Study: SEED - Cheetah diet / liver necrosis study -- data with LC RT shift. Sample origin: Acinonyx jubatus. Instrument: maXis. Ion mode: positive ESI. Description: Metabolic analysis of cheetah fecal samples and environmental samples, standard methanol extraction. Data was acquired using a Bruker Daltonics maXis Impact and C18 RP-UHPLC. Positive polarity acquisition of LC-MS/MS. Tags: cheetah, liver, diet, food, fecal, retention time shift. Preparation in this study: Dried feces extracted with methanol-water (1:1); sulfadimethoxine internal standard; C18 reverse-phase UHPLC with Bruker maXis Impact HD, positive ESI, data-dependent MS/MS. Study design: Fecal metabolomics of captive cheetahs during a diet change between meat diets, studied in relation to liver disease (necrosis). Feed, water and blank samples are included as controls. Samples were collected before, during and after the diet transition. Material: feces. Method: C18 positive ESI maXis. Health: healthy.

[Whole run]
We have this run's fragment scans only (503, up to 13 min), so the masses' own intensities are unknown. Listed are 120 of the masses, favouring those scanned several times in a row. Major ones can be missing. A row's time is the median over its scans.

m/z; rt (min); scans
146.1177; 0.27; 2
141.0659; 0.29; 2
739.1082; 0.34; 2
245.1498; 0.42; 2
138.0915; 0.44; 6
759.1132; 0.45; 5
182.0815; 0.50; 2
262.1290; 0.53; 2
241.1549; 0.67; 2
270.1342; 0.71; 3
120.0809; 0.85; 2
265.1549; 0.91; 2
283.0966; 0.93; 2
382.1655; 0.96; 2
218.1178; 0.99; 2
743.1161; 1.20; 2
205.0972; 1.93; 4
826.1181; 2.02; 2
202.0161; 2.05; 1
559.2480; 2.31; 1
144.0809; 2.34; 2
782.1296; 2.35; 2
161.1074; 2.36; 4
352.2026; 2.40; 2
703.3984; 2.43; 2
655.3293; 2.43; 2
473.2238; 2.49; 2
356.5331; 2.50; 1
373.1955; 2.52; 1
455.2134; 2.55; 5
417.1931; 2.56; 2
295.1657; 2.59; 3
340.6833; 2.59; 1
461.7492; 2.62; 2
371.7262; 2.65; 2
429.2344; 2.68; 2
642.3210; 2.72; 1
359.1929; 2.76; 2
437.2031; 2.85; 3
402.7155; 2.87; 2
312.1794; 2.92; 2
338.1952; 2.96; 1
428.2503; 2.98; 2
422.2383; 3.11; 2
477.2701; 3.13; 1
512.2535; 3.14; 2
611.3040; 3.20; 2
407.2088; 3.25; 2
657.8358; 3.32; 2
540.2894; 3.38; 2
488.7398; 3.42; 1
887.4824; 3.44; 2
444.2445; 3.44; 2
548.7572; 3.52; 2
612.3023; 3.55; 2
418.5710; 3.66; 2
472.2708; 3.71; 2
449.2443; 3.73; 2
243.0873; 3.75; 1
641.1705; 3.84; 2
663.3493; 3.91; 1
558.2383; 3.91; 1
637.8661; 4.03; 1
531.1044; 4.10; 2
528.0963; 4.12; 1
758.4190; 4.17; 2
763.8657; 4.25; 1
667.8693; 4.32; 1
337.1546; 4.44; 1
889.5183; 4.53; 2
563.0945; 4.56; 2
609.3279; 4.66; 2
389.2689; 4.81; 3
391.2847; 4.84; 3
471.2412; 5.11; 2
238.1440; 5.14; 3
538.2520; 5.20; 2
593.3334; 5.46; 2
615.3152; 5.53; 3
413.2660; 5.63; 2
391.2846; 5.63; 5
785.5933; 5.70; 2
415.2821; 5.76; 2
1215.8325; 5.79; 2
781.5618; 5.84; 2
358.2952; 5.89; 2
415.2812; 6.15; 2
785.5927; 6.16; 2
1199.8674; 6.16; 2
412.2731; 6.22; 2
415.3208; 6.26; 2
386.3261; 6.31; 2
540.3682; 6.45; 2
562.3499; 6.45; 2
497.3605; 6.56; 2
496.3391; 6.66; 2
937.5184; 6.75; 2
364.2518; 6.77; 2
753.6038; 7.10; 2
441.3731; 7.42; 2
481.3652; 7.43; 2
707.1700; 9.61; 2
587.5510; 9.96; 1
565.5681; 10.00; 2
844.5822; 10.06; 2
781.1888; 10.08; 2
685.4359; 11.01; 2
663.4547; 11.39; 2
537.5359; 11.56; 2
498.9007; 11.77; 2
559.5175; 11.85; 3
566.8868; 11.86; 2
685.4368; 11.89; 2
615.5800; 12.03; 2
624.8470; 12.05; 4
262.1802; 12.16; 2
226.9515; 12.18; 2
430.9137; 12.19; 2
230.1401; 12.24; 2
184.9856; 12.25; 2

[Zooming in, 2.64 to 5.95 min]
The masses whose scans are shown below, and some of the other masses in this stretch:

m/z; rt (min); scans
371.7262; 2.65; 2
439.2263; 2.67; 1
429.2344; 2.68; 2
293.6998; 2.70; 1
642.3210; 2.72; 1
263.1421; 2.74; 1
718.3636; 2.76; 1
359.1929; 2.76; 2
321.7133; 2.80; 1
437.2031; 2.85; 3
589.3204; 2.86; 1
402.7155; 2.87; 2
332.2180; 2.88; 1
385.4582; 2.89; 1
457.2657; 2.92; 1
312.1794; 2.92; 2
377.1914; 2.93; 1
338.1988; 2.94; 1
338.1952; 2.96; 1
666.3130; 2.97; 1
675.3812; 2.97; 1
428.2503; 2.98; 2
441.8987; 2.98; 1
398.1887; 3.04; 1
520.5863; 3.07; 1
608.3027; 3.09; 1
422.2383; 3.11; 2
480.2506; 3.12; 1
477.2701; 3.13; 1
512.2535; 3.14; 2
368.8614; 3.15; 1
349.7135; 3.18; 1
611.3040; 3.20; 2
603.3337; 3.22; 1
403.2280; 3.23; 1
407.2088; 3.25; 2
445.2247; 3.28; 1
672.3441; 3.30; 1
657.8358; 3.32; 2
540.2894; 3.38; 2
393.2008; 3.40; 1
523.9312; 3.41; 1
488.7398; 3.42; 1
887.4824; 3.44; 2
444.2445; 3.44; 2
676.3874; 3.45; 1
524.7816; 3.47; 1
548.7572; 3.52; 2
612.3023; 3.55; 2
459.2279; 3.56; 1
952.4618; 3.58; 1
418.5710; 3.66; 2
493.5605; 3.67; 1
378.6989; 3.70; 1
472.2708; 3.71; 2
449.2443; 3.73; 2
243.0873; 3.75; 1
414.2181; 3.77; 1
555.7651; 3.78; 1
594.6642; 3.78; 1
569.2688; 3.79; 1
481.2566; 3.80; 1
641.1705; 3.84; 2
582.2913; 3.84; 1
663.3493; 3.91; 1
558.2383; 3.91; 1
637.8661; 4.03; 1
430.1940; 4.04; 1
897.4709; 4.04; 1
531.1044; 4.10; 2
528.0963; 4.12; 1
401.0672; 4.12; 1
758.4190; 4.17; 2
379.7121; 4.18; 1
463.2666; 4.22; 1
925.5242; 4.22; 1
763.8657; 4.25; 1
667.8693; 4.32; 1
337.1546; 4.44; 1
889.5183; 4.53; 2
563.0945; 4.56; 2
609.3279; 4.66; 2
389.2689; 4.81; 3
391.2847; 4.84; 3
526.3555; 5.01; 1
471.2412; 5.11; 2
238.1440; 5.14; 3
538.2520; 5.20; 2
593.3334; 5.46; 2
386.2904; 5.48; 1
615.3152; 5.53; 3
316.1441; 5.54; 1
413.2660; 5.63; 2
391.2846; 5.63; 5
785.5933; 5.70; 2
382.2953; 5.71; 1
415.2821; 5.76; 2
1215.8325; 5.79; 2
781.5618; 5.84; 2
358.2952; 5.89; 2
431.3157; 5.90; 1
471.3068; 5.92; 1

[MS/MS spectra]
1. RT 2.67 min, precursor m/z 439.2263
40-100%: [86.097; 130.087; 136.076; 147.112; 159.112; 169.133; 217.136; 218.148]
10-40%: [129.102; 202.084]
By mass alone: 147.112 C6H15N2O2+, 136.076 C8H10NO+, 130.087 C6H12NO2+.

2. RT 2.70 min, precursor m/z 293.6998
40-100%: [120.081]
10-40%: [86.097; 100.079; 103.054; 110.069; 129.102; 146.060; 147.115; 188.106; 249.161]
By mass alone: 86.097 C5H12N+.

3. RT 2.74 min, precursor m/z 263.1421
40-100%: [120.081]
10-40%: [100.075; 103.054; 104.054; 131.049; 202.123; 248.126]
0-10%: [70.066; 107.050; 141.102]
Tentative composition C11H23N2O3S+. The call may need more than this one scan.
Annotated peaks:
- 141.102 C7H13N2O+ (loss of C4H10O2S)
- 131.049 C9H7O+
- 120.081 C8H10N+
- 103.054 C8H7+
- 100.075 C5H10NO+ (loss of C6H13NO2S)
- 70.066 C4H8N+ (loss of C7H15NO3S)
Ranked candidates for C11H22N2O3S [M+H]+:
- Leu-met, CSCCC(NC(=O)C(N)CC(C)C)C(=O)O: 31%
- H-Ile-Met-OH, CCC(C)C(N)C(=O)NC(CCSC)C(=O)O: 6%
- none of these: 63%

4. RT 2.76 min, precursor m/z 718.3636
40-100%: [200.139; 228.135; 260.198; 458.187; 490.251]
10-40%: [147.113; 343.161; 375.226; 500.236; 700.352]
Neutral losses: H2O to 700.352. By mass alone: 147.113 C6H15N2O2+.

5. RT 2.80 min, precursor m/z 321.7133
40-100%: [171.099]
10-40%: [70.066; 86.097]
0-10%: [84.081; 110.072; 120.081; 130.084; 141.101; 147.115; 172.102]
By mass alone: 120.081 C8H10N+, 86.097 C5H12N+, 84.081 C5H10N+.

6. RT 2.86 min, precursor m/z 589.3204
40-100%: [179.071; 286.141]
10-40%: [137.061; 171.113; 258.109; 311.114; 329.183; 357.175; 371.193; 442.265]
No confident match or formula.

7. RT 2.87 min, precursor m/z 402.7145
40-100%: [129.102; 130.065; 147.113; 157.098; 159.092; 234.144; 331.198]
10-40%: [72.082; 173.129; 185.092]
By mass alone: 159.092 C10H11N2+, 130.065 C9H8N+, 129.102 C6H13N2O+, 72.082 C4H10N+.

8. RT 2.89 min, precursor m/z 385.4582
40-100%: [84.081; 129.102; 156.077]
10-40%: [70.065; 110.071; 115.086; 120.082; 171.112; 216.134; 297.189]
By mass alone: 110.071 C5H8N3+, 84.081 C5H10N+, 70.065 C4H8N+.

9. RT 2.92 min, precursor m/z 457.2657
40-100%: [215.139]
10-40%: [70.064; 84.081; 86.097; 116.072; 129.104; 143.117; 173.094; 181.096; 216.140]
Tentative composition C21H37N4O7+.
Annotated peaks:
- 215.139 C10H19N2O3+
- 86.097 C5H12N+
- 84.081 C5H10N+
- 70.064 C4H8N+

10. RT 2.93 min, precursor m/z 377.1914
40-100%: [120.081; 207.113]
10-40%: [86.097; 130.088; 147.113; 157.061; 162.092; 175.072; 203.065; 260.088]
By mass alone: 157.061 C6H9N2O3+, 147.113 C6H15N2O2+, 120.081 C8H10N+, 86.097 C5H12N+. Ranked ion formulas (unconfirmed): C16H29N2O8+ 0.27.

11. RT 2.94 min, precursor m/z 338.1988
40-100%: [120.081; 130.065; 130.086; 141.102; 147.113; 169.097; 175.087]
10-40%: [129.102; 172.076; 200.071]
By mass alone: 130.086 C6H12NO2+, 130.065 C9H8N+, 120.081 C8H10N+.

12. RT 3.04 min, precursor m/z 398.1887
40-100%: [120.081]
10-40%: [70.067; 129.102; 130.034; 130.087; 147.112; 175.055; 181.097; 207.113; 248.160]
By mass alone: 147.112 C6H15N2O2+, 130.087 C6H12NO2+, 120.081 C8H10N+.

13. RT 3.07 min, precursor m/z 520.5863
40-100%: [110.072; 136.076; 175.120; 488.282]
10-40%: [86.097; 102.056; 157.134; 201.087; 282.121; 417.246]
By mass alone: 157.134 C8H17N2O+, 136.076 C8H10NO+, 102.056 C4H8NO2+, 86.097 C5H12N+.

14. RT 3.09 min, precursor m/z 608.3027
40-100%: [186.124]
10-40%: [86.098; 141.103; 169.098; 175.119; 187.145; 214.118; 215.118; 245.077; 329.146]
No confident match or formula.

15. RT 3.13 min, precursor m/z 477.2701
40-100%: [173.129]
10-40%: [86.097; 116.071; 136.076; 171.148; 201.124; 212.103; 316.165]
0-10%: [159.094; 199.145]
Ion C24H37N4O6+, likely [M+H]+ of C24H36N4O6; structure open. This scan alone may not settle the call.
Annotated peaks:
- 316.165 C17H22N3O3+ (loss of C7H15NO3)
- 212.103 C9H14N3O3+
- 201.124 C9H17N2O3+
- 199.145 C10H19N2O2+
- 173.129 C8H17N2O2+
- 136.076 C8H10NO+
- 116.071 C5H10NO2+
- 86.097 C5H12N+
Ranked candidates for C24H36N4O6 [M+H]+:
- CC(C)C(N)C(=O)NC(C(=O)NC(Cc1ccc(O)cc1)C(=O)N1CCCC1C(=O)O)C(C)C (in silico): 17%
- none of these: 83%

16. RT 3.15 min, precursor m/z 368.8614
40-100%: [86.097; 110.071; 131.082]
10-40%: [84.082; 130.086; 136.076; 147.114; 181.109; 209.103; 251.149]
By mass alone: 136.076 C8H10NO+, 131.082 C5H11N2O2+, 110.071 C5H8N3+, 86.097 C5H12N+, 84.082 C5H10N+.

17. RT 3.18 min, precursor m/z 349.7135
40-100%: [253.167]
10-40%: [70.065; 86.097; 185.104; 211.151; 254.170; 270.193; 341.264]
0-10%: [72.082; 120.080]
By mass alone: 120.080 C8H10N+, 86.097 C5H12N+, 70.065 C4H8N+.

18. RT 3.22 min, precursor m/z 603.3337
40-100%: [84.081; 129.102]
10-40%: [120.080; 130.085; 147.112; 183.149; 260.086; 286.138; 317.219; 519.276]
By mass alone: 147.112 C6H15N2O2+, 129.102 C6H13N2O+, 120.080 C8H10N+, 84.081 C5H10N+.

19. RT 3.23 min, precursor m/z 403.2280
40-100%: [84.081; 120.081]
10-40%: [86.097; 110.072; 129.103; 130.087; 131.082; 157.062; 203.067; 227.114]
By mass alone: 131.082 C5H11N2O2+, 130.087 C6H12NO2+, 129.103 C6H13N2O+, 120.081 C8H10N+, 86.097 C5H12N+, 84.081 C5H10N+.

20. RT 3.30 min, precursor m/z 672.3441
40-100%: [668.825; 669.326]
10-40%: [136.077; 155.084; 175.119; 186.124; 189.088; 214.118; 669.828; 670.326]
By mass alone: 136.077 C8H10NO+.

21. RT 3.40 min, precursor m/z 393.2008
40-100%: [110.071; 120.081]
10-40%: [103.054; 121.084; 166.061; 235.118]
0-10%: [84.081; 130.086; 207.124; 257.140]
By mass alone: 120.081 C8H10N+, 103.054 C8H7+, 84.081 C5H10N+.

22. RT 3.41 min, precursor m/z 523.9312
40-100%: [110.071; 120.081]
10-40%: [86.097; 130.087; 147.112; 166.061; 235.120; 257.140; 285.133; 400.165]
By mass alone: 147.112 C6H15N2O2+, 130.087 C6H12NO2+, 120.081 C8H10N+, 110.071 C5H8N3+, 86.097 C5H12N+.

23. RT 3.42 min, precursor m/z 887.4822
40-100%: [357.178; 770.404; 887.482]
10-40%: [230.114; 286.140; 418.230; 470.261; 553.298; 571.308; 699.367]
Tentative composition C38H67N10O14+.
Annotated peaks:
- 887.482 precursor
- 230.114 C9H16N3O4+

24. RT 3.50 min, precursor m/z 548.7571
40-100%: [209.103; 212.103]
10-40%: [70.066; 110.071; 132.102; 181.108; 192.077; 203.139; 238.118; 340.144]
By mass alone: 110.071 C5H8N3+, 70.066 C4H8N+.

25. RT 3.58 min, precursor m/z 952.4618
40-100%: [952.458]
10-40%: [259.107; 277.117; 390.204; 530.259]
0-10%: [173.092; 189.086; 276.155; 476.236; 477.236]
Tentative composition C42H66N9O16+.
Annotated peaks:
- 952.458 precursor
- 276.155 C11H22N3O5+
- 189.086 C7H13N2O4+
- 173.092 C7H13N2O3+

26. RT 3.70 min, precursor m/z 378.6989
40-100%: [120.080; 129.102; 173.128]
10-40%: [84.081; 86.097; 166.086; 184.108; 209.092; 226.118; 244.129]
By mass alone: 120.080 C8H10N+, 86.097 C5H12N+, 84.081 C5H10N+.

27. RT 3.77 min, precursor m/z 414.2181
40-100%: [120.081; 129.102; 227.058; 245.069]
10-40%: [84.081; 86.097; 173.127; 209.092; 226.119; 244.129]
By mass alone: 120.081 C8H10N+, 86.097 C5H12N+, 84.081 C5H10N+.

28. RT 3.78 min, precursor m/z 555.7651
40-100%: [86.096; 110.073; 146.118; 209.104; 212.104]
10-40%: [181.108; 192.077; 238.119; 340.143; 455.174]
By mass alone: 86.096 C5H12N+.

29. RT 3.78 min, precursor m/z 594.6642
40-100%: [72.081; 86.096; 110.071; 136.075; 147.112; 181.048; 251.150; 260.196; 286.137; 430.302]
By mass alone: 147.112 C6H15N2O2+, 110.071 C5H8N3+, 86.096 C5H12N+, 72.081 C4H10N+.

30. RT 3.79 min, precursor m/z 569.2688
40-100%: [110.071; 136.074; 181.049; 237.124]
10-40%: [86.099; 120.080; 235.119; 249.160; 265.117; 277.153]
Ion C26H38N6NaO7+, likely [M+Na]+ of C26H38N6O7; structure open. Another ion of the same compound would help confirm this.
Annotated peaks:
- 277.153 C13H22N2NaO3+
- 237.124 C12H17N2O3+
- 120.080 C8H10N+
- 110.071 C5H8N3+

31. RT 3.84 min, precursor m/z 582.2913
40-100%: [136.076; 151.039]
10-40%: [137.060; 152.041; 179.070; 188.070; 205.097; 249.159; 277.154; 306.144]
Ion C30H40N5O7+, likely [M+H]+ of C30H39N5O7; structure open. Class: Polypeptides. This scan alone may not settle the call.
Annotated peaks:
- 306.144 C15H20N3O4+
- 249.159 C14H21N2O2+
- 205.097 C11H13N2O2+
- 179.070 C10H11O3+
- 151.039 C8H7O3+
- 137.060 C8H9O2+
- 136.076 C8H10NO+
Ranked candidates for C30H39N5O7 [M+H]+:
- CCC(C)C(NC(=O)C(N)Cc1ccc(O)cc1)C(=O)NC(C(=O)NC(Cc1c[nH]c2ccccc12)C(=O)O)C(C)O (in silico): 7%
- CC(C)CC(NC(=O)C(N)Cc1ccc(O)cc1)C(=O)NC(C(=O)NC(Cc1c[nH]c2ccccc12)C(=O)O)C(C)O (in silico): 5%
- none of these: 88%

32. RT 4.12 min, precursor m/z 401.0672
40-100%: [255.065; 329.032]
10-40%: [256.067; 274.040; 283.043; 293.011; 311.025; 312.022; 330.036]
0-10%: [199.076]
Likely siloxane background ion. This scan alone may not settle the call.

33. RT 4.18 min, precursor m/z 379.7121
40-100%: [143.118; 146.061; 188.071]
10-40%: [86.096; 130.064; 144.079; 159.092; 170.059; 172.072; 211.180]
By mass alone: 159.092 C10H11N2+, 86.096 C5H12N+.

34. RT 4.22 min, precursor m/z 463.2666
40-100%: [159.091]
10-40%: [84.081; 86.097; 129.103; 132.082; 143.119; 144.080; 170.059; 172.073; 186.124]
By mass alone: 159.091 C10H11N2+, 143.119 C7H15N2O+, 132.082 C9H10N+, 129.103 C6H13N2O+, 86.097 C5H12N+, 84.081 C5H10N+.

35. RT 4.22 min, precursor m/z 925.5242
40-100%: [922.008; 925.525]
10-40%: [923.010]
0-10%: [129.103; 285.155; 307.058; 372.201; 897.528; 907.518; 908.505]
Neutral losses: CO to 897.528. By mass alone: 129.103 C6H13N2O+.

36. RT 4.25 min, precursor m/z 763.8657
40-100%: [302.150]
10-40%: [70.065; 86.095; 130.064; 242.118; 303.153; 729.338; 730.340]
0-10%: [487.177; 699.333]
By mass alone: 70.065 C4H8N+.

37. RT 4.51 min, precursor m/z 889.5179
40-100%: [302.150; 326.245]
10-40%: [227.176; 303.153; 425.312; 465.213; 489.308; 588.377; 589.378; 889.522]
[M+H]+ of C47H68N8O9; a weak lead is CC(C)CC(N)C(=O)NC(CC(C)C)C(=O)NC(C(=O)NC(C(=O)NC(Cc1ccc(O)cc1)C(=O)N1CCCC1C(=O)NC(Cc1c[nH]c2ccccc12)C(=O)O)C(C)C)C(C)C or something close to it. Class: Polypeptides.
Annotated peaks:
- 889.522 precursor
- 326.245 C17H32N3O3+
- 302.150 C16H20N3O3+
- 227.176 C12H23N2O2+

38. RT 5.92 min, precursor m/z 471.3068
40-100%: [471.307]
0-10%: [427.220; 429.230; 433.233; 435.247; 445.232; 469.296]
Tentative composition C27H44NaO5+. Another ion of the same compound would help confirm this.

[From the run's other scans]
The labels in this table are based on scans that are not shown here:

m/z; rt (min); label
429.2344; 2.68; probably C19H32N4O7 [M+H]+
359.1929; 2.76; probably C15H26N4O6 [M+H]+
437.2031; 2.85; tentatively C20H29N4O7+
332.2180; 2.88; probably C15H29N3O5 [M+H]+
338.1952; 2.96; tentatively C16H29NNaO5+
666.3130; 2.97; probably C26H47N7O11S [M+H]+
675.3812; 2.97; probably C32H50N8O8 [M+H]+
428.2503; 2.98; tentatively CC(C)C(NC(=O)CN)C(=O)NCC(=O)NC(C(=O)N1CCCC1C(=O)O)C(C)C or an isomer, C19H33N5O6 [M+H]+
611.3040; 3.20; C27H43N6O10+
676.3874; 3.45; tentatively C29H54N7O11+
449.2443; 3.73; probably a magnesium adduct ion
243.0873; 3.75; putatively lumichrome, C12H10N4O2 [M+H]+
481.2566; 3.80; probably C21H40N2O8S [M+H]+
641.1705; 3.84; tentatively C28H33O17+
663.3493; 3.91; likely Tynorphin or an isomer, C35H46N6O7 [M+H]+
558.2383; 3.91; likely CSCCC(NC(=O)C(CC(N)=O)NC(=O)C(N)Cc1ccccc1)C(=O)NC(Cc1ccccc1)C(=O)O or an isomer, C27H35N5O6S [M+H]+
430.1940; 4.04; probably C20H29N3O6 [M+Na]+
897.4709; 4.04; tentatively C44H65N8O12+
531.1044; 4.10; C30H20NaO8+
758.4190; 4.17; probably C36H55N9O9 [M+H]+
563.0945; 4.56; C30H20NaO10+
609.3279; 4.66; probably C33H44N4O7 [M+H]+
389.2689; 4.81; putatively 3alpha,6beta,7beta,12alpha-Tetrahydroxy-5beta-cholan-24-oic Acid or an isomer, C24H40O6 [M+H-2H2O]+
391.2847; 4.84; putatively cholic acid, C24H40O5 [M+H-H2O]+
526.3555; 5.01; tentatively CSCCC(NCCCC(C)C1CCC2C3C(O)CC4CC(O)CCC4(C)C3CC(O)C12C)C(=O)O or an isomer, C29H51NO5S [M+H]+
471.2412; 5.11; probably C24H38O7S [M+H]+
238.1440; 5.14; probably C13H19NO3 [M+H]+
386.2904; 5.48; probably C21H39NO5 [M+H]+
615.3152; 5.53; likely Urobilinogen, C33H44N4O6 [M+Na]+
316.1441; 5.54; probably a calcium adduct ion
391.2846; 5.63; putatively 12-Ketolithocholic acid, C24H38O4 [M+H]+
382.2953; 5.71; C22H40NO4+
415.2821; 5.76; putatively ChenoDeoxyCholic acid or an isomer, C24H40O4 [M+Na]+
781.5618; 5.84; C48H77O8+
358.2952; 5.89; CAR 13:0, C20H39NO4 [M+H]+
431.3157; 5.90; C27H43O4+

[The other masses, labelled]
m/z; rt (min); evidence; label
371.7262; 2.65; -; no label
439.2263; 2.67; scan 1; no label
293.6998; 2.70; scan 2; no label
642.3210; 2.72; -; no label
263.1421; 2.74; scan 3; tentatively C11H23N2O3S+
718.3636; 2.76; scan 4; no label
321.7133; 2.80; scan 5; no label
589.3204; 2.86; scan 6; no label
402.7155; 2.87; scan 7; no label
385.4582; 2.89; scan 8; no label
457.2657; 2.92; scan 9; tentatively C21H37N4O7+
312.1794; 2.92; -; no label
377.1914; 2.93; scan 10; no label
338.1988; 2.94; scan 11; no label
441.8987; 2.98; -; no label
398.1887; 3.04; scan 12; no label
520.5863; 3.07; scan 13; no label
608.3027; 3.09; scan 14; no label
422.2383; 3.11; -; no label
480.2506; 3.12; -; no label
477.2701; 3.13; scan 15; probably C24H36N4O6 [M+H]+
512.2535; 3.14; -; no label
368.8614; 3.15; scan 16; no label
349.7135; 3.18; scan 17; no label
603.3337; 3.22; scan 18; no label
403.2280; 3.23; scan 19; no label
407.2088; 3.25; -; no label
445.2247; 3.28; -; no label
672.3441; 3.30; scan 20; no label
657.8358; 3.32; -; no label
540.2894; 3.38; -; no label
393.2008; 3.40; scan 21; no label
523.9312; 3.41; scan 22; no label
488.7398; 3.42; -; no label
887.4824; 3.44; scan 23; tentatively C38H67N10O14+
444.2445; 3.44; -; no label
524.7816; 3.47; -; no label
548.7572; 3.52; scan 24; no label
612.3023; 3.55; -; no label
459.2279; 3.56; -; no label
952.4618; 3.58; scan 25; tentatively C42H66N9O16+
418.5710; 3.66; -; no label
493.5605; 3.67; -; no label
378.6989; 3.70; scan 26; no label
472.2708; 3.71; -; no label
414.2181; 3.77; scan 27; no label
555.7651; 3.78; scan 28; no label
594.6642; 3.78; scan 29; no label
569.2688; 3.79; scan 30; probably C26H38N6O7 [M+Na]+
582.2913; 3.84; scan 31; probably C30H39N5O7 [M+H]+
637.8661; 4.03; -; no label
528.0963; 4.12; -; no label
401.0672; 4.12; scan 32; probably a siloxane background ion
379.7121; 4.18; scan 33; no label
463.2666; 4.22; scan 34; no label
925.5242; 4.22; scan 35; no label
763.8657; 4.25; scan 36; no label
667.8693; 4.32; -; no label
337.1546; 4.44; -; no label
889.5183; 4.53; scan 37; tentatively CC(C)CC(N)C(=O)NC(CC(C)C)C(=O)NC(C(=O)NC(C(=O)NC(Cc1ccc(O)cc1)C(=O)N1CCCC1C(=O)NC(Cc1c[nH]c2ccccc12)C(=O)O)C(C)C)C(C)C or an isomer, C47H68N8O9 [M+H]+
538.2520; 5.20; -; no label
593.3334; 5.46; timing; probably [M+H]+ of the molecule that gives 615.3152 (likely Urobilinogen)
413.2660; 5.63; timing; probably [M+Na]+ of the molecule that gives 391.2846 (putatively 12-Ketolithocholic acid)
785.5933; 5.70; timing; probably [2M+H]+ of the molecule that gives 415.2821 (putatively ChenoDeoxyCholic acid or an isomer)
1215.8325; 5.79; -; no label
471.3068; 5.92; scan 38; tentatively C27H44NaO5+

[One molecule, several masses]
- At 5.53 min, 2 masses probably come from one molecule, likely Urobilinogen (C33H44N4O6): 615.3152 [M+Na]+ and 593.3334 [M+H]+.
- At 5.63 min, 2 masses probably come from one molecule, putatively 12-Ketolithocholic acid (C24H38O4): 391.2846 [M+H]+ and 413.2660 [M+Na]+.
- At 5.76 min, 2 masses probably come from one molecule, putatively ChenoDeoxyCholic acid or an isomer (C24H40O4): 415.2821 [M+Na]+ and 785.5933 [2M+H]+.